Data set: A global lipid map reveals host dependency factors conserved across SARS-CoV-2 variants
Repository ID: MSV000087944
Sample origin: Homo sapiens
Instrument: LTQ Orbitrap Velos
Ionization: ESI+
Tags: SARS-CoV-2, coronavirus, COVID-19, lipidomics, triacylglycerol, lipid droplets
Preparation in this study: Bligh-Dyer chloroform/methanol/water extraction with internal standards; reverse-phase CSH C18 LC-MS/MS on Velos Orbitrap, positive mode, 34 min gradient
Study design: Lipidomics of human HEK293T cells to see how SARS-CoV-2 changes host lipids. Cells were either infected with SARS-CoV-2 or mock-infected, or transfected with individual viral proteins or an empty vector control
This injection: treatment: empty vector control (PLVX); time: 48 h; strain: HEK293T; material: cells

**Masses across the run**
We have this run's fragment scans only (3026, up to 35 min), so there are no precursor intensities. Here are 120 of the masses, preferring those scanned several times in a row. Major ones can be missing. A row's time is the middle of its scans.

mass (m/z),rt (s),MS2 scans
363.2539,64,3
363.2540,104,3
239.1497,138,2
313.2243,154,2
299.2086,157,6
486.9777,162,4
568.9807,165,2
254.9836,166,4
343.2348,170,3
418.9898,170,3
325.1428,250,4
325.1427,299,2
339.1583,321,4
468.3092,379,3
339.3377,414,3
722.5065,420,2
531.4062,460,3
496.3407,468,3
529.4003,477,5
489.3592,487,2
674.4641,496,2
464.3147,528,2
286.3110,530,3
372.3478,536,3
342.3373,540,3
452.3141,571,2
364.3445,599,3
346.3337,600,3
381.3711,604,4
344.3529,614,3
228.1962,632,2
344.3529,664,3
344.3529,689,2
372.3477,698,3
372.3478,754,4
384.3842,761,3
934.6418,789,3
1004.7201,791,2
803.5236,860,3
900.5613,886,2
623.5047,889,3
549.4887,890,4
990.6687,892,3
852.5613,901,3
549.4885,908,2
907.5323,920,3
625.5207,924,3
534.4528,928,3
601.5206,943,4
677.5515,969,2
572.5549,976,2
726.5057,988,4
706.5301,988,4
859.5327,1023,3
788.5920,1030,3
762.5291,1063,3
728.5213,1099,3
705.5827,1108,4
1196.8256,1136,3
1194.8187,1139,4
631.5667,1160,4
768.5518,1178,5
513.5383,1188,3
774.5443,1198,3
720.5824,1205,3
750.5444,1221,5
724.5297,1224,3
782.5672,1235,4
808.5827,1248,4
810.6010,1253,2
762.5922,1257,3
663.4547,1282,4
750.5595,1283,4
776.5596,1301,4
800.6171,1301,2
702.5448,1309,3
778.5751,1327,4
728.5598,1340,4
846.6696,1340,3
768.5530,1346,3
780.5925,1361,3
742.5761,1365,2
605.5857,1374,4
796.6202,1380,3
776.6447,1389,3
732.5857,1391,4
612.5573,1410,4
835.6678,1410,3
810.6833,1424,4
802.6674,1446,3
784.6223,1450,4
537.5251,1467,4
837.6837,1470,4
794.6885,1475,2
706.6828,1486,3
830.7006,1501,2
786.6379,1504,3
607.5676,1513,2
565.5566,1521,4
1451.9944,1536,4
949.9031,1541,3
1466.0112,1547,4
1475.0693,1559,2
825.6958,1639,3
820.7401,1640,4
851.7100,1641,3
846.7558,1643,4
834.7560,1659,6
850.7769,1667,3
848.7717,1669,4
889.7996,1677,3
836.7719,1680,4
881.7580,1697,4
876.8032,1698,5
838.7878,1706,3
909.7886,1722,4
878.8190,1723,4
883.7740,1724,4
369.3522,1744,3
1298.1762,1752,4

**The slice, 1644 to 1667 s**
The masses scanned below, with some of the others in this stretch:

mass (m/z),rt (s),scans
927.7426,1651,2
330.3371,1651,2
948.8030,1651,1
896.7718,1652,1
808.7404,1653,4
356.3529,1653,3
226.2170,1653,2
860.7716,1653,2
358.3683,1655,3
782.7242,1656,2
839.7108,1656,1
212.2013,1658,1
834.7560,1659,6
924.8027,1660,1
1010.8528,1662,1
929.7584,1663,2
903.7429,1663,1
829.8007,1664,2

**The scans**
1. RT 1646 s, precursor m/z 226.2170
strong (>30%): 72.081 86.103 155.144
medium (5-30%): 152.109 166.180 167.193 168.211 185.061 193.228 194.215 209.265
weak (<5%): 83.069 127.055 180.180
Tentative composition C14H28NO+. This scan alone may not settle the call. Some main peaks are unassigned, so the spectrum may be mixed.

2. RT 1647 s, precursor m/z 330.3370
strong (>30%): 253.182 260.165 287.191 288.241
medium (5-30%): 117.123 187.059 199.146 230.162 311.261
Tentative composition C20H44NO2+. Some main peaks are unassigned, so the spectrum may be mixed.

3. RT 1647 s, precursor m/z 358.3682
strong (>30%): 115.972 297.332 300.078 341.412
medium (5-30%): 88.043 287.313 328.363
Tentative composition C22H48NO2+.

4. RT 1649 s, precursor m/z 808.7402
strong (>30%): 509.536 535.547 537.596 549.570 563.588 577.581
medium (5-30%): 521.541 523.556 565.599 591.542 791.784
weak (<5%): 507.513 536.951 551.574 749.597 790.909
Tentative composition C50H98NO6+.

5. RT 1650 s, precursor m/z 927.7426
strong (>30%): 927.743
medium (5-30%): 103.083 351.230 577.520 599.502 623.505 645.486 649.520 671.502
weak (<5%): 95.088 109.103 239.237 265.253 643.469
Tentative composition C59H100NaO6+.
Peaks: 927.743: C59H100NaO6+ precursor; 671.502: C43H68NaO4+; 645.486: C41H66NaO4+; 623.505: C41H67O4+; 599.502: C37H68NaO4+; 577.520: C37H69O4+; 351.230: C22H32NaO2+; 265.253: C18H33O+; 239.237: C16H31O+

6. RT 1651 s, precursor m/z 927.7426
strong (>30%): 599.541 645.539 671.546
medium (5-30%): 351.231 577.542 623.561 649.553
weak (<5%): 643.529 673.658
The ion is C59H100NaO6+. This scan alone may not settle the call.

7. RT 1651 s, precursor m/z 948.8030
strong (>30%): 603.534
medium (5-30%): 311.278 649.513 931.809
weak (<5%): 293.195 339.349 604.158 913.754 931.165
The ion is C61H106NO6+.

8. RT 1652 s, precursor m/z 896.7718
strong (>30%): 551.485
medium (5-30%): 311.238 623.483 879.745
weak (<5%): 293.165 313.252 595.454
C57H102NO6+; most likely C57H98O6 as [M+NH4]+. No structure assigned. Confidence 0.92. Class: Glycerolipids. This scan alone may not settle the call.
Peaks: 879.745: C57H99O6+; 551.485: C38H63O2+; 311.238: C22H31O+

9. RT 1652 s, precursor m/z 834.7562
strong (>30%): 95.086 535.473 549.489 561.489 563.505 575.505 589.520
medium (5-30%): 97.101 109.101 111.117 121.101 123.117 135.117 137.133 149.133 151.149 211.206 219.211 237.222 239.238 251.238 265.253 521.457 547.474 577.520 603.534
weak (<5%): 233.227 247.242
Level 3: TG 49:2 | C52H96O6 | [M+NH4]+.
Peaks: 589.520: C38H69O4+; 577.520: C37H69O4+; 575.505: C37H67O4+; 563.505: C36H67O4+; 561.489: C36H65O4+; 549.489: C35H65O4+; 547.474: C35H63O4+; 535.473: C34H63O4+; 521.457: C33H61O4+; 265.253: C18H33O+; 251.238: C17H31O+; 247.242: C18H31+; 239.238: C16H31O+; 237.222: C16H29O+; 233.227: C17H29+; 219.211: C16H27+; 211.206: C14H27O+; 151.149: C11H19+; 149.133: C11H17+; 137.133: C10H17+; 135.117: C10H15+; 123.117: C9H15+; 121.101: C9H13+; 111.117: C8H15+; 109.101: C8H13+; 97.101: C7H13+; 95.086: C7H11+

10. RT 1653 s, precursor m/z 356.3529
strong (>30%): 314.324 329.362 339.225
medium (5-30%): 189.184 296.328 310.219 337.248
Tentative composition C22H46NO2+. Some main peaks are unassigned, so the spectrum may be mixed.

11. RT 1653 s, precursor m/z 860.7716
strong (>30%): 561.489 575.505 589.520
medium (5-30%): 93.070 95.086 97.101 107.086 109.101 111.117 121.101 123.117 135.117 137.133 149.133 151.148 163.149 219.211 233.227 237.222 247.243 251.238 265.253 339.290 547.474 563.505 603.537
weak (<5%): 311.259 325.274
[M+NH4]+ of TG 51:3, C54H98O6 (rule-based lipid annotation).
Peaks: 603.537: C39H71O4+; 589.520: C38H69O4+; 575.505: C37H67O4+; 563.505: C36H67O4+; 561.489: C36H65O4+; 547.474: C35H63O4+; 339.290: C21H39O3+; 325.274: C20H37O3+; 311.259: C19H35O3+; 265.253: C18H33O+; 251.238: C17H31O+; 247.243: C18H31+; 237.222: C16H29O+; 233.227: C17H29+; 219.211: C16H27+; 163.149: C12H19+; 151.148: C11H19+; 149.133: C11H17+; 137.133: C10H17+; 135.117: C10H15+; 123.117: C9H15+; 121.101: C9H13+; 111.117: C8H15+; 109.101: C8H13+; 107.086: C8H11+; 97.101: C7H13+; 95.086: C7H11+; 93.070: C7H9+

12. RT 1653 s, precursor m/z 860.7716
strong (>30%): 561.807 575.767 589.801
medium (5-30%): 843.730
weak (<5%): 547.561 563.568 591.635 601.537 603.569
Tentative composition C54H102NO6+. Some main peaks are unassigned, so the spectrum may be mixed.

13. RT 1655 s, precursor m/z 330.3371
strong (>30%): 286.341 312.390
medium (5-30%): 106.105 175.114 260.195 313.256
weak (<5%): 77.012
Tentative composition C20H44NO2+. Some main peaks are unassigned, so the spectrum may be mixed.

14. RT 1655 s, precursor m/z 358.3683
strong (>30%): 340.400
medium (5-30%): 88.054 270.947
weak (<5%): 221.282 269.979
Tentative composition C22H48NO2+.

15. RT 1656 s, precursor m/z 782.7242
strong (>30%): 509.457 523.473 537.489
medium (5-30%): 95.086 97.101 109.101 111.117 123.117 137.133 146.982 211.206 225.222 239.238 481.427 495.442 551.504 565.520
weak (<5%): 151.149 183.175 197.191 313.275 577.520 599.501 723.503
Lipid: TG 45:0 (C48H92O6, [M+NH4]+).
Peaks: 565.520: C36H69O4+; 551.504: C35H67O4+; 537.489: C34H65O4+; 523.473: C33H63O4+; 509.457: C32H61O4+; 495.442: C31H59O4+; 481.427: C30H57O4+; 239.238: C16H31O+; 225.222: C15H29O+; 211.206: C14H27O+; 137.133: C10H17+; 123.117: C9H15+; 111.117: C8H15+; 109.101: C8H13+; 97.101: C7H13+; 95.086: C7H11+

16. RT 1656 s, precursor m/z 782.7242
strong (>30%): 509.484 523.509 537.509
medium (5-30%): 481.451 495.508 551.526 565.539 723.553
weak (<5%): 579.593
The ion is C48H96NO6+. This scan alone may not settle the call.

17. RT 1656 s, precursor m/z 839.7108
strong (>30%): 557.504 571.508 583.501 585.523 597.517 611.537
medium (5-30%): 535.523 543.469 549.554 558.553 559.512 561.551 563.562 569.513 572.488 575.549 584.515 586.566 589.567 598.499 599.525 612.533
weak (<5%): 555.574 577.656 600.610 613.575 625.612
Elutes with scan 9, and the two masses fit one molecule, C52H96O6, as [M+NH4]+ there and [M+Na]+ here. So this ion is probably C52H96NaO6+.

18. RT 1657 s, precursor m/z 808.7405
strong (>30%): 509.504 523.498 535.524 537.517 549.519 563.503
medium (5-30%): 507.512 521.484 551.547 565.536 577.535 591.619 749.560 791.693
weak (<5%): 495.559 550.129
Tentative composition C50H98NO6+.

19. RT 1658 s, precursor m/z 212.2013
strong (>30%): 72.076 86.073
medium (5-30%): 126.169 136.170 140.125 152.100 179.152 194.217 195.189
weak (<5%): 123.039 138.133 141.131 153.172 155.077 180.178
Tentative composition C13H26NO+. Confidence 0.70.

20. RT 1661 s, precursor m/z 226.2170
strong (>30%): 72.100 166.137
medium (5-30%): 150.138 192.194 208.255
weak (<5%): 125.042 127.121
Tentative composition C14H28NO+. This scan alone may not settle the call. Some main peaks are unassigned, so the spectrum may be mixed.

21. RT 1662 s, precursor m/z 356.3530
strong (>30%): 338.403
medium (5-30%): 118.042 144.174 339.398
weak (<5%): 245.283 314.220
Tentative composition C22H46NO2+. Some main peaks are unassigned, so the spectrum may be mixed.

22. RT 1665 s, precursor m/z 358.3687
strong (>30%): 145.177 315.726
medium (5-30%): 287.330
Tentative composition C22H48NO2+.

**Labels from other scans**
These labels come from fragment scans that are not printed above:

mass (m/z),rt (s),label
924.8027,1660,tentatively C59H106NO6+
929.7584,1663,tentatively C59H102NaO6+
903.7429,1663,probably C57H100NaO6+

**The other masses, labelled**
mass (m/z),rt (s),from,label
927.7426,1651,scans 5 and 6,tentatively C59H100NaO6+
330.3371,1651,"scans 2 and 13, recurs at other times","tentatively C20H44NO2+ (the spectrum may be mixed) (perhaps background, or a peak's tail)"
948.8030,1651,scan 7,probably C61H106NO6+
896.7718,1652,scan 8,probably C57H98O6 [M+NH4]+
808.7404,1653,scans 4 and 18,tentatively C50H98NO6+
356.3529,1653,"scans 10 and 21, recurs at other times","tentatively C22H46NO2+ (the spectrum may be mixed) (perhaps background, or a peak's tail)"
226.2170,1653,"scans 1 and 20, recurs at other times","tentatively C14H28NO+ (the spectrum may be mixed) (perhaps background, or a peak's tail)"
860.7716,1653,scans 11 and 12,"TG 51:3, C54H98O6 [M+NH4]+"
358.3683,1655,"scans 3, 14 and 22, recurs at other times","tentatively C22H48NO2+ (perhaps background, or a peak's tail)"
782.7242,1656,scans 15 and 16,"TG 45:0, C48H92O6 [M+NH4]+"
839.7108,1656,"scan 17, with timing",probably [M+Na]+ of the molecule that gives 834.7560 (TG 49:2)
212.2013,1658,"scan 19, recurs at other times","tentatively C13H26NO+ (perhaps background, or a peak's tail)"
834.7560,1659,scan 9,"TG 49:2, C52H96O6 [M+NH4]+"
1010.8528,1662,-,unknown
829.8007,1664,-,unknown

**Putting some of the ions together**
- At 1659 s, 2 masses probably come from one molecule, TG 49:2 (C52H96O6): 834.7560 [M+NH4]+ and 839.7108 [M+Na]+.